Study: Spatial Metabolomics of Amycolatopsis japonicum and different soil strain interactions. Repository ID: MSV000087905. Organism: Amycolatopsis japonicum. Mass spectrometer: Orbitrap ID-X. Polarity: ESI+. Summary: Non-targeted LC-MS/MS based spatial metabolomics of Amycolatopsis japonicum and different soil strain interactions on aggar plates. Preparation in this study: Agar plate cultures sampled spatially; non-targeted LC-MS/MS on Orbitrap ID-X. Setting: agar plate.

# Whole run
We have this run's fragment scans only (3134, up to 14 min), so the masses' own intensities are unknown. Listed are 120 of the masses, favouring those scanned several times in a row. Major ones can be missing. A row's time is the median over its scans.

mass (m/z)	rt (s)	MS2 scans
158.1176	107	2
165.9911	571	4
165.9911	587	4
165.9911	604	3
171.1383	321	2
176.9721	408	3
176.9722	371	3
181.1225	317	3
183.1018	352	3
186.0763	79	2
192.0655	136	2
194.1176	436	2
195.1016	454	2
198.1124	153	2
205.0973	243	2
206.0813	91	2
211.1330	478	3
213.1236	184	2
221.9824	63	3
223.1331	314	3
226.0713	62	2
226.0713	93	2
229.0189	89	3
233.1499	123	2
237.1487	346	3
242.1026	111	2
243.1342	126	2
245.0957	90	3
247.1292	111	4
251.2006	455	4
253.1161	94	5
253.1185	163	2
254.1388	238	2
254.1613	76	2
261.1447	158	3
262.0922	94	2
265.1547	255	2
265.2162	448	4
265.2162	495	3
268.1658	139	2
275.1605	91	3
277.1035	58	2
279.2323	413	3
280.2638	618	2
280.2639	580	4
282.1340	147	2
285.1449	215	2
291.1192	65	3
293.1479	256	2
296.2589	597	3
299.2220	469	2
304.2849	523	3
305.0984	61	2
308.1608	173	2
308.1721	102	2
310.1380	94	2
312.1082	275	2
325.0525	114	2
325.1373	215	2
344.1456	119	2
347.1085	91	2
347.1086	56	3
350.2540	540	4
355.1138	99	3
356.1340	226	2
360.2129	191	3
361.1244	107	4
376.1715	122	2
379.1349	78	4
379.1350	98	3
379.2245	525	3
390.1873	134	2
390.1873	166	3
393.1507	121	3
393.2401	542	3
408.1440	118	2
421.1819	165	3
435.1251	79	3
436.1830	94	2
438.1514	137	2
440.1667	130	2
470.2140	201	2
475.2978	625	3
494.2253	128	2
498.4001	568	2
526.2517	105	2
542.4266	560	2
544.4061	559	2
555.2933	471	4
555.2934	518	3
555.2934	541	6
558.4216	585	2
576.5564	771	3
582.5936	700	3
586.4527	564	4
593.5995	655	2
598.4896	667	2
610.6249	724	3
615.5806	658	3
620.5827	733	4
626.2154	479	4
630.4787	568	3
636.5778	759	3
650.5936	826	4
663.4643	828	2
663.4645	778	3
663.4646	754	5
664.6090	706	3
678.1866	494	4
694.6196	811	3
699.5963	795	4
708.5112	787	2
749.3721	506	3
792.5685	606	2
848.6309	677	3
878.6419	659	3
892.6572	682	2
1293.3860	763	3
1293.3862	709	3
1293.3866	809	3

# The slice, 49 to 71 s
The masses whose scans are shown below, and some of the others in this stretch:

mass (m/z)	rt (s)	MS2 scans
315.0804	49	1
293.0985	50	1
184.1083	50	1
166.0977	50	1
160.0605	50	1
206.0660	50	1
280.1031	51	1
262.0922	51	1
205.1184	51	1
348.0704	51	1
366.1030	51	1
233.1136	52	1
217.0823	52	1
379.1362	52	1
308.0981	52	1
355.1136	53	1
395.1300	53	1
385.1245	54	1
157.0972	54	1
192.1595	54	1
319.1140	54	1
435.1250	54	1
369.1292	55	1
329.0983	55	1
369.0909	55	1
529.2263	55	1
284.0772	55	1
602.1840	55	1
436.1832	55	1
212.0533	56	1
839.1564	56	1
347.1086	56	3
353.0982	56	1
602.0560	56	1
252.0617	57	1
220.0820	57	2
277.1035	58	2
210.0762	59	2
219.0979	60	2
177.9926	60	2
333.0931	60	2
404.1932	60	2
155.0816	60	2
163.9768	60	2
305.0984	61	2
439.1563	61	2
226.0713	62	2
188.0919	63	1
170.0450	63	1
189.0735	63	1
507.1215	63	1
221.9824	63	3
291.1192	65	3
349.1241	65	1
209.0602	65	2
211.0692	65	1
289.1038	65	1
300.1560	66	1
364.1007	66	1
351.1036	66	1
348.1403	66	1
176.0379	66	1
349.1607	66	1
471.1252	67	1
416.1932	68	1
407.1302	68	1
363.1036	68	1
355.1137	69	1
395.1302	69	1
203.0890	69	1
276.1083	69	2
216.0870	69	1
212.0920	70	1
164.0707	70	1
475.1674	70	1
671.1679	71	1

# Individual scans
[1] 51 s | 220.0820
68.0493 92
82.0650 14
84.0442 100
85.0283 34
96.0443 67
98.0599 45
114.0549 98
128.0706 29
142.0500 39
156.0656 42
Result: Ion C8H14NO6+, likely [M+H]+ of C8H13NO6; structure open. (p = 1.00). Likely class: Carboxylic acids and derivatives.
Ranked candidates for C8H13NO6 [M+H]+:
  2-[(2-methoxyacetyl)amino]pentanedioic acid, COCC(=O)NC(CCC(=O)O)C(=O)O: 37%
  other: 63%
Annotated peaks:
  68.0493 = C4H6N+
  82.0650 = C5H8N+
  84.0442 = C4H6NO+
  85.0283 = C4H5O2+
  96.0443 = C5H6NO+
  98.0599 = C5H8NO+
  114.0549 = C5H8NO2+
  128.0706 = C6H10NO2+
  142.0500 = C6H8NO3+
  156.0656 = C7H10NO3+

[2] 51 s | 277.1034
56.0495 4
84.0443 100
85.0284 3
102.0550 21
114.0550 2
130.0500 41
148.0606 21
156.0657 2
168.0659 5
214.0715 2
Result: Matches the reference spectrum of .gamma.-Glutamyl-L-glutamic Acid. Formula C10H16N2O7, ion [M+H]+, structure NC(CCC(=O)NC(CCC(=O)O)C(=O)O)C(=O)O.
Annotated peaks:
  56.0495 = C3H6N+
  84.0443 = C4H6NO+
  85.0284 = C4H5O2+
  102.0550 = C4H8NO2+
  130.0500 = C5H8NO3+
  148.0606 = C5H10NO4+
  168.0659 = C8H10NO3+
  214.0715 = C9H12NO5+

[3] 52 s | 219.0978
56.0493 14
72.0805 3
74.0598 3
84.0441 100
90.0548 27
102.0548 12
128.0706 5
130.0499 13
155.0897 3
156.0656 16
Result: Level 3: C8H14N2O5 | [M+H]+ | Gamma-Glutamylalanine or isomer | C(CC(=O)NC(C)C(=O)O)C(N)C(=O)O.
Annotated peaks:
  56.0493 = C3H6N+
  84.0441 = C4H6NO+
  90.0548 = C3H8NO2+
  102.0548 = C4H8NO2+
  128.0706 = C6H10NO2+
  130.0499 = C5H8NO3+
  156.0656 = C7H10NO3+

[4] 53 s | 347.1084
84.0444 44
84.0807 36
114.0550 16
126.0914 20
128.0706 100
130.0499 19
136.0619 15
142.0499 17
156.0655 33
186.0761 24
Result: Ion formula probably C13H19N2O9+. Another ion of the same compound would help confirm this. (p = 0.74).
Annotated peaks:
  84.0444 = C4H6NO+
  84.0807 = C5H10N+
  114.0550 = C5H8NO2+
  126.0914 = C7H12NO+
  128.0706 = C6H10NO2+
  130.0499 = C5H8NO3+
  142.0499 = C6H8NO3+
  156.0655 = C7H10NO3+
  186.0761 = C8H12NO4+

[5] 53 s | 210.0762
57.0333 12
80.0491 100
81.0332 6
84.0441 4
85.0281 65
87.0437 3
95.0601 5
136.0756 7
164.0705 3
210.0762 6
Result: Ion formula C10H12NO4+; adduct and structure open. (p = 0.99).
Annotated peaks:
  57.0333 = C3H5O+
  80.0491 = C5H6N+
  81.0332 = C5H5O+
  84.0441 = C4H6NO+
  85.0281 = C4H5O2+
  136.0756 = C8H10NO+
  210.0762 = precursor

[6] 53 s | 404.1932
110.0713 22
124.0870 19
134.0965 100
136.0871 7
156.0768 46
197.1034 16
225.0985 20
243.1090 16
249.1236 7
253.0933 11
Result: [M+H]+ of C19H25N5O5; a weak lead is CNC(Cc1ccccc1)C(=O)NC(CNC(Cc1c[nH]cn1)C(=O)O)C(=O)O or something close to it. (p = 0.68). Likely class: Carboxylic acids and derivatives.
Annotated peaks:
  110.0713 = C5H8N3+
  124.0870 = C6H10N3+
  134.0965 = C9H12N+
  136.0871 = C7H10N3+
  156.0768 = C6H10N3O2+
  197.1034 = C8H13N4O2+
  225.0985 = C9H13N4O3+
  243.1090 = C9H15N4O4+
  249.1236 = C13H17N2O3+
  253.0933 = C10H13N4O4+

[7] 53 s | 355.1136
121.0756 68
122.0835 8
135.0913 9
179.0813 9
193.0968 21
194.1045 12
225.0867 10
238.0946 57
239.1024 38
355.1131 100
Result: Ion C15H19N2O8+, likely [M+H]+ of C15H18N2O8; structure open. (p = 0.78). Likely class: Carboxylic acids and derivatives.
Annotated peaks:
  121.0756 = C7H9N2+
  122.0835 = C7H10N2+•
  135.0913 = C8H11N2+
  179.0813 = C9H11N2O2+
  193.0968 = C10H13N2O2+
  194.1045 = C10H14N2O2+•
  225.0867 = C10H13N2O4+
  238.0946 = C11H14N2O4+•
  239.1024 = C11H15N2O4+
  355.1131 = precursor

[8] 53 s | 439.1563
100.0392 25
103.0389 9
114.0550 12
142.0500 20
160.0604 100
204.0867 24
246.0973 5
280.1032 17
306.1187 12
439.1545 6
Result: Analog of EDDS (O=C(O)CC(NCCNC(CC(=O)O)C(=O)O)C(=O)O); mass difference +146.0579, +C6H10O4. (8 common, 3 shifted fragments) Formula C16H26N2O12, [M+H]+. The formula is firmer than the structure.
Annotated peaks:
  100.0392 = C4H6NO2+
  114.0550 = C5H8NO2+
  142.0500 = C6H8NO3+
  160.0604 = C6H10NO4+
  246.0973 = C10H16NO6+
  280.1032 = C10H18NO8+
  306.1187 = C12H20NO8+
  439.1545 = precursor

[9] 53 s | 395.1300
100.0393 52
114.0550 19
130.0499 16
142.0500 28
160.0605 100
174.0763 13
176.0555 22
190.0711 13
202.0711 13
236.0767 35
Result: Ion C14H23N2O11+, likely [M+H]+ of C14H22N2O11; structure open. (p = 0.95).
Annotated peaks:
  100.0393 = C4H6NO2+
  114.0550 = C5H8NO2+
  130.0499 = C5H8NO3+
  142.0500 = C6H8NO3+
  160.0605 = C6H10NO4+
  174.0763 = C7H12NO4+
  176.0555 = C6H10NO5+
  190.0711 = C7H12NO5+
  202.0711 = C8H12NO5+
  236.0767 = C8H14NO7+

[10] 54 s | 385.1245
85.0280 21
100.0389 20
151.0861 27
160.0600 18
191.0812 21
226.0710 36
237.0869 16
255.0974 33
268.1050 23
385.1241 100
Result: Ion formula probably C16H21N2O9+. (p = 0.79).
Annotated peaks:
  85.0280 = C4H5O2+
  100.0389 = C4H6NO2+
  151.0861 = C8H11N2O+
  160.0600 = C6H10NO4+
  191.0812 = C10H11N2O2+
  226.0710 = C10H12NO5+
  237.0869 = C11H13N2O4+
  255.0974 = C11H15N2O5+
  268.1050 = C12H16N2O5+•
  385.1241 = precursor

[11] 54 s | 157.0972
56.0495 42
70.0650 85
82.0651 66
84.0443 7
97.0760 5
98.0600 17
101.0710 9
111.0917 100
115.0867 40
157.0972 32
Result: Ion C7H13N2O2+, likely [M+H]+ of C7H12N2O2; structure open. (p = 0.97). Likely class: Carboxylic acids and derivatives.
Annotated peaks:
  56.0495 = C3H6N+
  70.0650 = C4H8N+
  82.0651 = C5H8N+
  84.0443 = C4H6NO+
  97.0760 = C5H9N2+
  98.0600 = C5H8NO+
  101.0710 = C4H9N2O+
  111.0917 = C6H11N2+
  115.0867 = C5H11N2O+
  157.0972 = precursor

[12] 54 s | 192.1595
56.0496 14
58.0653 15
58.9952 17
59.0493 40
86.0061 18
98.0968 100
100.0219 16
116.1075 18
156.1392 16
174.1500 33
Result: [M+H]+ of C9H21NO3, probably Triisopropanolamine, CC(O)CN(CC(C)O)CC(C)O. (p = 0.84). Likely class: Organonitrogen compounds.
Ranked candidates for C9H21NO3 [M+H]+:
  Triisopropanolamine, CC(O)CN(CC(C)O)CC(C)O: 84%
  other: 16%
Annotated peaks:
  56.0496 = C3H6N+
  58.0653 = C3H8N+
  59.0493 = C3H7O+
  98.0968 = C6H12N+
  116.1075 = C6H14NO+
  156.1392 = C9H18NO+

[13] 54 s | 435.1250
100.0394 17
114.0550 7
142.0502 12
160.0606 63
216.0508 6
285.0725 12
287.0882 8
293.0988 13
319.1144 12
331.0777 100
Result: Ion C16H23N2O12+, likely [M+H]+ of C16H22N2O12; structure open. (p = 0.77). Likely class: Carboxylic acids and derivatives.
Annotated peaks:
  100.0394 = C4H6NO2+
  114.0550 = C5H8NO2+
  142.0502 = C6H8NO3+
  160.0606 = C6H10NO4+
  216.0508 = C8H10NO6+
  285.0725 = C11H13N2O7+
  287.0882 = C11H15N2O7+
  293.0988 = C10H17N2O8+
  319.1144 = C12H19N2O8+
  331.0777 = C12H15N2O9+

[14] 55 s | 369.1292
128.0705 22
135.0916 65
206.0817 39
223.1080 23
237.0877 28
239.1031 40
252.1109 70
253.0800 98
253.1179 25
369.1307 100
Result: Precursor loses C5H8O4 to 237.0877. Ranked ion formulas (unconfirmed): C16H21N2O8+, score 0.72. Top candidate: [M+H]+ of C16H20N2O8. If C16H21N2O8+: fragment formulas: 253.1179 C12H17N2O4+, 239.1031 C11H15N2O4+, 237.0877 C11H13N2O4+, 223.1080 C11H15N2O3+, 206.0817 C11H12NO3+, 135.0916 C8H11N2+, 128.0705 C6H10NO2+.

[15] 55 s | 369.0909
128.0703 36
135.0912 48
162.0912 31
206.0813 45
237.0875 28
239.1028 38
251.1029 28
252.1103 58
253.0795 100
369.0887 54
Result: Ranked ion formulas (unconfirmed): C13H18N2NaO9+, score 0.72. Top candidate: [M+Na]+ of C13H18N2O9. If C13H18N2NaO9+: fragments: 253.0795 C9H14N2NaO5+, 251.1029 C12H15N2O4+, 239.1028 C11H15N2O4+, 237.0875 C11H13N2O4+, 206.0813 C11H12NO3+, 162.0912 C10H12NO+, 135.0912 C8H11N2+, 128.0703 C6H10NO2+.

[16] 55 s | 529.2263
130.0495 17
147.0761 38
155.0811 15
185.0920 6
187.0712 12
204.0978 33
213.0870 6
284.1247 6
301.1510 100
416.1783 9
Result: Ion C21H33N6O10+, likely [M+H]+ of C21H32N6O10; structure open. (p = 0.98). Likely class: Polypeptides.
Ranked candidates for C21H32N6O10 [M+H]+:
  CC(=O)NC(C)C(=O)NC(CC(=O)O)C(=O)N1CCCC1C(=O)NCC(=O)NC(CCC(N)=O)C(=O)O (in silico): 22%
  other: 78%
Annotated peaks:
  130.0495 = C5H8NO3+
  147.0761 = C5H11N2O3+
  155.0811 = C7H11N2O2+
  185.0920 = C8H13N2O3+
  187.0712 = C7H11N2O4+
  204.0978 = C7H14N3O4+
  213.0870 = C9H13N2O4+
  284.1247 = C12H18N3O5+
  301.1510 = C12H21N4O5+
  416.1783 = C16H26N5O8+

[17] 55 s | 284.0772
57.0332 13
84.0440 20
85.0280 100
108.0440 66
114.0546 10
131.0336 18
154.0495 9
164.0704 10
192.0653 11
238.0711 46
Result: Ion formula C12H14NO7+; adduct and structure open. (p = 0.99).
Annotated peaks:
  57.0332 = C3H5O+
  84.0440 = C4H6NO+
  85.0280 = C4H5O2+
  108.0440 = C6H6NO+
  114.0546 = C5H8NO2+
  131.0336 = C5H7O4+
  154.0495 = C7H8NO3+
  164.0704 = C9H10NO2+
  192.0653 = C10H10NO3+
  238.0711 = C11H12NO5+

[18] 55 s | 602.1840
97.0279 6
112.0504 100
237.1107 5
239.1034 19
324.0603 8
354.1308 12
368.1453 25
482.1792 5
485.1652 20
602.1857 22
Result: By mass alone: 112.0504 C4H6N3O+. Ranked ion formulas (unconfirmed): C25H36N3O10S2+, score 0.14.

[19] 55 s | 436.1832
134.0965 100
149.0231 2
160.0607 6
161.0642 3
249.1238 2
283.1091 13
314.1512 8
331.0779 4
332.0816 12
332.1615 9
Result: By mass alone: 160.0607 C6H10NO4+, 134.0965 C9H12N+.

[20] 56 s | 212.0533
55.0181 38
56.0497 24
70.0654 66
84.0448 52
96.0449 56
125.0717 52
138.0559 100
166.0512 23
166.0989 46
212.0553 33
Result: [M+Na]+ of C7H11NO5; best candidate, uncertain: N-acetyl-dl-glutamic acid, CC(=O)NC(CCC(=O)O)C(=O)O. Another ion of the same compound would help confirm this. (p = 0.66).
Annotated peaks:
  55.0181 = C3H3O+
  56.0497 = C3H6N+
  70.0654 = C4H8N+
  84.0448 = C4H6NO+
  96.0449 = C5H6NO+
  138.0559 = C7H8NO2+
  212.0553 = precursor

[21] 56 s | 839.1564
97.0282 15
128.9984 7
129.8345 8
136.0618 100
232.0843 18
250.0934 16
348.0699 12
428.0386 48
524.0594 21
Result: By mass alone: 136.0618 C5H6N5+, 97.0282 C5H5O2+.

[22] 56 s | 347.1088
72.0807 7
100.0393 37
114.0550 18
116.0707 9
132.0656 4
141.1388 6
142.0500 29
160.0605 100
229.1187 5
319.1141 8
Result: Ion formula probably C13H19N2O9+. (p = 0.56).
Annotated peaks:
  72.0807 = C4H10N+
  100.0393 = C4H6NO2+
  114.0550 = C5H8NO2+
  116.0707 = C5H10NO2+
  132.0656 = C5H10NO3+
  142.0500 = C6H8NO3+
  160.0605 = C6H10NO4+
  229.1187 = C10H17N2O4+
  319.1141 = C12H19N2O8+

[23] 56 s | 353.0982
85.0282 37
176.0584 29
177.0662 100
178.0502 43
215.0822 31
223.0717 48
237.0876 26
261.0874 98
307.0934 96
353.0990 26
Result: Ion formula C15H17N2O8+; adduct and structure open. (p = 0.92).
Annotated peaks:
  85.0282 = C4H5O2+
  176.0584 = C9H8N2O2+•
  177.0662 = C9H9N2O2+
  178.0502 = C9H8NO3+
  215.0822 = C12H11N2O2+
  223.0717 = C10H11N2O4+
  237.0876 = C11H13N2O4+
  261.0874 = C13H13N2O4+
  307.0934 = C14H15N2O6+
  353.0990 = precursor

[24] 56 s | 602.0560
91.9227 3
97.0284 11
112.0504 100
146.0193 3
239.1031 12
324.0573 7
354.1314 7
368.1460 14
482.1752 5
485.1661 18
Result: [M+H]+ of C14H26N3O17P3; a weak lead is 4-Diphosphocytidyl-2-C-methyl-erythritol 2-phosphate, CC(CO)(OP(=O)(O)O)C(O)COP(=O)(O)OP(=O)(O)OCC1OC(n2ccc(N)nc2=O)C(O)C1O or something close to it. (p = 0.53).
Ranked candidates for C14H26N3O17P3 [M+H]+:
  4-Diphosphocytidyl-2-C-methyl-erythritol 2-phosphate, CC(CO)(OP(=O)(O)O)C(O)COP(=O)(O)OP(=O)(O)OCC1OC(n2ccc(N)nc2=O)C(O)C1O: 41%
  COC(C(O)C(O)CO)P(=O)(O)OCC1OC(n2ccc(N)nc2=O)C(O)C1OP(=O)(O)OP(=O)(O)O: 4%
  CC(CO)(OP(=O)(O)O)C(O)COC1C(O)C(COP(=O)(O)OP(=O)(O)O)OC1n1ccc(N)nc1=O: 3%
  other: 52%
Annotated peaks:
  97.0284 = C5H5O2+
  112.0504 = C4H6N3O+
  239.1031 = C11H15N2O4+
  354.1314 = C13H25NO8P+

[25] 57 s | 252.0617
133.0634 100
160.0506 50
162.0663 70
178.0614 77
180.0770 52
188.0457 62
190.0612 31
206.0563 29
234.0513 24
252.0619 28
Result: Ion C10H10N3O5+, likely [M+H]+ of C10H9N3O5; structure open. (p = 0.97).
Annotated peaks:
  133.0634 = C7H7N3+•
  160.0506 = C8H6N3O+
  162.0663 = C8H8N3O+
  178.0614 = C8H8N3O2+
  180.0770 = C8H10N3O2+
  188.0457 = C9H6N3O2+
  190.0612 = C9H8N3O2+
  206.0563 = C9H8N3O3+
  234.0513 = C10H8N3O4+
  252.0619 = precursor

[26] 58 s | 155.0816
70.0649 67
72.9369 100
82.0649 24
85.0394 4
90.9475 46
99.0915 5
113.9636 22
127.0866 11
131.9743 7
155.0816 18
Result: Ion formula probably C7H11N2O2+. Much of the strong signal is not assigned to this ion.

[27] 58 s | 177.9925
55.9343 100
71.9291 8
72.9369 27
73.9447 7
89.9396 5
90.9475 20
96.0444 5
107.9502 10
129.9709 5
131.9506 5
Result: Likely inorganic or metal-containing ion. (p = 0.80)

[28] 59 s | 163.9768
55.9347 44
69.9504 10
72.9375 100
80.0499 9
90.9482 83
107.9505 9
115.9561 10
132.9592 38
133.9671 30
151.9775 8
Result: Likely inorganic or metal-containing ion. (p = 0.80)

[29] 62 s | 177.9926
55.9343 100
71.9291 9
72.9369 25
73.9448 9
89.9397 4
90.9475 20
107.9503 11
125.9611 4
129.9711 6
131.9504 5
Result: Likely inorganic or metal-containing ion. (p = 0.80)

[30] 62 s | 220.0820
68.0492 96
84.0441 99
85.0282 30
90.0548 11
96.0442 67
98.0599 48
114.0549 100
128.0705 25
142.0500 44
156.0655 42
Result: Ion C8H14NO6+, likely [M+H]+ of C8H13NO6; structure open. (p = 1.00). Likely class: Carboxylic acids and derivatives.
Ranked candidates for C8H13NO6 [M+H]+:
  2-[(2-methoxyacetyl)amino]pentanedioic acid, COCC(=O)NC(CCC(=O)O)C(=O)O: 37%
  other: 63%
Annotated peaks:
  68.0492 = C4H6N+
  84.0441 = C4H6NO+
  85.0282 = C4H5O2+
  90.0548 = C3H8NO2+
  96.0442 = C5H6NO+
  98.0599 = C5H8NO+
  114.0549 = C5H8NO2+
  128.0705 = C6H10NO2+
  142.0500 = C6H8NO3+
  156.0655 = C7H10NO3+

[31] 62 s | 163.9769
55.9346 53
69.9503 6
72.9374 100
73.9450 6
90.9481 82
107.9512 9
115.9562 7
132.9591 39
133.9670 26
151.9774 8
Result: Likely inorganic or metal-containing ion. (p = 0.80)

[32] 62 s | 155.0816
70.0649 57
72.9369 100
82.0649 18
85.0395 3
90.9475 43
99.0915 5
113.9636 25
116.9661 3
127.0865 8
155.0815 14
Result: Ion formula probably C7H11N2O2+. Much of the strong signal is not assigned to this ion.

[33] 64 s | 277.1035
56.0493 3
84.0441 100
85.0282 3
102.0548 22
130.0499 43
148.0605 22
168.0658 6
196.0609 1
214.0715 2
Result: Neutral formula C10H16N2O7 ([M+H]+); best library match .gamma.-Glutamyl-L-glutamic Acid, SMILES NC(CCC(=O)NC(CCC(=O)O)C(=O)O)C(=O)O. Belongs to Organic acids and derivatives / Carboxylic acids and derivatives.
Annotated peaks:
  56.0493 = C3H6N+
  84.0441 = C4H6NO+
  85.0282 = C4H5O2+
  102.0548 = C4H8NO2+
  130.0499 = C5H8NO3+
  148.0605 = C5H10NO4+
  168.0658 = C8H10NO3+
  196.0609 = C9H10NO4+
  214.0715 = C9H12NO5+

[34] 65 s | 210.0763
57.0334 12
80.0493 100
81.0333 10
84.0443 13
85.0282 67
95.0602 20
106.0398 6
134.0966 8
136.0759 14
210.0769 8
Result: Ion formula C10H12NO4+; adduct and structure open. (p = 0.98).
Annotated peaks:
  57.0334 = C3H5O+
  80.0493 = C5H6N+
  81.0333 = C5H5O+
  84.0443 = C4H6NO+
  85.0282 = C4H5O2+
  136.0759 = C8H10NO+
  210.0769 = precursor

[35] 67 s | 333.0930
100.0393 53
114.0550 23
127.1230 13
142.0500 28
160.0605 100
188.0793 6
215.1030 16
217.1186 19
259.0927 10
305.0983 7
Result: Ion C12H17N2O9+, likely [M+H]+ of C12H16N2O9; structure open. (p = 0.78).
Ranked candidates for C12H16N2O9 [M+H]+:
  O=C(O)CC(C(=O)O)N1CCN(C(CC(=O)O)C(=O)O)C(=O)C1 (in silico): 20%
  other: 80%
Annotated peaks:
  100.0393 = C4H6NO2+
  114.0550 = C5H8NO2+
  142.0500 = C6H8NO3+
  160.0605 = C6H10NO4+
  215.1030 = C9H15N2O4+
  217.1186 = C9H17N2O4+
  259.0927 = C10H15N2O6+
  305.0983 = C11H17N2O8+

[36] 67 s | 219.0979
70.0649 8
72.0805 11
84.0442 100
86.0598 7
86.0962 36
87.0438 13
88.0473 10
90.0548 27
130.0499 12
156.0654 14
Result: Ion C8H15N2O5+, likely [M+H]+ of C8H14N2O5; structure open. (p = 0.94).
Ranked candidates for C8H14N2O5 [M+H]+:
  CC(NC(=O)CCC(N)C(=O)O)C(=O)O: 19%
  other: 81%
Annotated peaks:
  70.0649 = C4H8N+
  72.0805 = C4H10N+
  84.0442 = C4H6NO+
  86.0598 = C4H8NO+
  86.0962 = C5H12N+
  87.0438 = C4H7O2+
  90.0548 = C3H8NO2+
  130.0499 = C5H8NO3+
  156.0654 = C7H10NO3+

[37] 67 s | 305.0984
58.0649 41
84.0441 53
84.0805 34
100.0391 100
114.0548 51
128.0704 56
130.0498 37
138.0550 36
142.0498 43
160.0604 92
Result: Ion formula C11H17N2O8+; adduct and structure open. (p = 0.99).
Annotated peaks:
  58.0649 = C3H8N+
  84.0441 = C4H6NO+
  84.0805 = C5H10N+
  100.0391 = C4H6NO2+
  114.0548 = C5H8NO2+
  128.0704 = C6H10NO2+
  130.0498 = C5H8NO3+
  138.0550 = C7H8NO2+
  142.0498 = C6H8NO3+
  160.0604 = C6H10NO4+

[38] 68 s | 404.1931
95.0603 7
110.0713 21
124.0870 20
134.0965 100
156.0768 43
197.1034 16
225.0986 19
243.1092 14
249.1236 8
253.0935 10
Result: [M+H]+ of C19H25N5O5; a weak lead is CNC(Cc1ccccc1)C(=O)NC(CNC(Cc1c[nH]cn1)C(=O)O)C(=O)O or something close to it. (p = 0.68). Likely class: Carboxylic acids and derivatives.
Annotated peaks:
  95.0603 = C5H7N2+
  110.0713 = C5H8N3+
  124.0870 = C6H10N3+
  134.0965 = C9H12N+
  156.0768 = C6H10N3O2+
  197.1034 = C8H13N4O2+
  225.0986 = C9H13N4O3+
  243.1092 = C9H15N4O4+
  249.1236 = C13H17N2O3+
  253.0935 = C10H13N4O4+

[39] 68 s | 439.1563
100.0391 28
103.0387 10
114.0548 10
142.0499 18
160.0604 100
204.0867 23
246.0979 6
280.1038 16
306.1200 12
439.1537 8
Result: Ion C16H27N2O12+, likely [M+H]+ of C16H26N2O12; structure open. (p = 0.97).
Annotated peaks:
  100.0391 = C4H6NO2+
  103.0387 = C4H7O3+
  114.0548 = C5H8NO2+
  142.0499 = C6H8NO3+
  160.0604 = C6H10NO4+
  204.0867 = C8H14NO5+
  246.0979 = C10H16NO6+
  306.1200 = C15H18N2O5+•
  439.1537 = precursor

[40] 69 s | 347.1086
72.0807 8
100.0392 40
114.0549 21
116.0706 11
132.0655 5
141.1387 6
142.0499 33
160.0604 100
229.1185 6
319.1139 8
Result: Ion formula probably C13H19N2O9+. (p = 0.56).
Annotated peaks:
  72.0807 = C4H10N+
  100.0392 = C4H6NO2+
  114.0549 = C5H8NO2+
  116.0706 = C5H10NO2+
  132.0655 = C5H10NO3+
  142.0499 = C6H8NO3+
  160.0604 = C6H10NO4+
  229.1185 = C10H17N2O4+
  319.1139 = C12H19N2O8+

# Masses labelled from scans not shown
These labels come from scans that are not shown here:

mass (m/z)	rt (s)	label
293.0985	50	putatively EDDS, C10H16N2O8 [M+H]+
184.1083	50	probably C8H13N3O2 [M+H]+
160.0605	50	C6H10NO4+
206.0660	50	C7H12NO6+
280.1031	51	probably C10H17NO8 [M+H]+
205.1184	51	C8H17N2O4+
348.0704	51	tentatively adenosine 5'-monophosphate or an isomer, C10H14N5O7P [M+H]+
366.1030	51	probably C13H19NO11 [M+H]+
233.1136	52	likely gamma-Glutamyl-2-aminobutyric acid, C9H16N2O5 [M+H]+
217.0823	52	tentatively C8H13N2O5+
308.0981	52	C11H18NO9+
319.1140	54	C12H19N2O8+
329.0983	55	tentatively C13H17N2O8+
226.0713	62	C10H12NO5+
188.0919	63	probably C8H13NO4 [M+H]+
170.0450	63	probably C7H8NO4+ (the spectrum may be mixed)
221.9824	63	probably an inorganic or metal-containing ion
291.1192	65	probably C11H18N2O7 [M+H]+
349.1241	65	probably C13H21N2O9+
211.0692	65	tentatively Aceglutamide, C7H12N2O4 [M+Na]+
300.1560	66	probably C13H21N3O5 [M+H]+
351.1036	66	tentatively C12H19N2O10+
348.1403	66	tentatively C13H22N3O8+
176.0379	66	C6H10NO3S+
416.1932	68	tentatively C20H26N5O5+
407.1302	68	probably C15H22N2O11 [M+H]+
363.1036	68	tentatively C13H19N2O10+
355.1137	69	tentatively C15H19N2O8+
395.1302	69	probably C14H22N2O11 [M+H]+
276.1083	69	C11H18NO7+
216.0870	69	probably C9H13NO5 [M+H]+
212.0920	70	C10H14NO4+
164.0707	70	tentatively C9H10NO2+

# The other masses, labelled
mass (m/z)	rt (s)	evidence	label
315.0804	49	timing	probably [M+Na]+ of the molecule that gives 293.0985 (putatively EDDS)
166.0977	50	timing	probably [M+H-H2O]+ of the molecule that gives 184.1083 (C8H13N3O2)
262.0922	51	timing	probably [M+H-H2O]+ of the molecule that gives 280.1031 (C10H17NO8)
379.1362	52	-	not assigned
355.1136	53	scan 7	probably C15H18N2O8 [M+H]+
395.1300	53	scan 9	probably C14H22N2O11 [M+H]+
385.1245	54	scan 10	tentatively C16H21N2O9+
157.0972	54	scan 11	probably C7H12N2O2 [M+H]+
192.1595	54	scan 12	likely Triisopropanolamine, C9H21NO3 [M+H]+, usually a lab contaminant
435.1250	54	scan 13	probably C16H22N2O12 [M+H]+
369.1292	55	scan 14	not assigned
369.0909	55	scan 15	not assigned
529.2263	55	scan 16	probably C21H32N6O10 [M+H]+
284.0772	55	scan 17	C12H14NO7+
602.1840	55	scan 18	not assigned
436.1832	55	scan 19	not assigned
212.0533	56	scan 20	tentatively N-acetyl-dl-glutamic acid, C7H11NO5 [M+Na]+
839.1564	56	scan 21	not assigned
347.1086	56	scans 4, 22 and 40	tentatively C13H19N2O9+
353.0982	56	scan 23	C15H17N2O8+
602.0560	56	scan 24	tentatively 4-Diphosphocytidyl-2-C-methyl-erythritol 2-phosphate or an isomer, C14H26N3O17P3 [M+H]+
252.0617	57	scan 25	probably C10H9N3O5 [M+H]+
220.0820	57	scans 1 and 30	probably C8H13NO6 [M+H]+
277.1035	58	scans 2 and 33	putatively .gamma.-Glutamyl-L-glutamic Acid, C10H16N2O7 [M+H]+
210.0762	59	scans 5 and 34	C10H12NO4+
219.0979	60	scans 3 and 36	tentatively Gamma-Glutamylalanine or an isomer, C8H14N2O5 [M+H]+
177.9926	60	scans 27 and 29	probably an inorganic or metal-containing ion
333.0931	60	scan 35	probably C12H16N2O9 [M+H]+
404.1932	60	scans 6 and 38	tentatively CNC(Cc1ccccc1)C(=O)NC(CNC(Cc1c[nH]cn1)C(=O)O)C(=O)O or an isomer, C19H25N5O5 [M+H]+
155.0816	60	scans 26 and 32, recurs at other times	tentatively C7H11N2O2+ (the spectrum may be mixed) (perhaps background, or a peak's tail)
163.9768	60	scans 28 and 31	probably an inorganic or metal-containing ion
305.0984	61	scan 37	C11H17N2O8+
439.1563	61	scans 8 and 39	probably C16H26N2O12 [M+H]+
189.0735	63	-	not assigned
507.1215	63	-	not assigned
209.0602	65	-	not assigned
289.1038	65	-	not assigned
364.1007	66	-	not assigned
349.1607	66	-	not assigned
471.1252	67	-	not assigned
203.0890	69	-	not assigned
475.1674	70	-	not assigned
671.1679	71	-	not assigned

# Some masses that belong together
- At 50 s, 2 masses probably come from one molecule, putatively EDDS (C10H16N2O8): 293.0985 [M+H]+ and 315.0804 [M+Na]+.
- At 50 s, 2 masses probably come from one molecule, C8H13N3O2: 184.1083 [M+H]+ and 166.0977 [M+H-H2O]+.
- At 51 s, 2 masses probably come from one molecule, C10H17NO8: 280.1031 [M+H]+ and 262.0922 [M+H-H2O]+.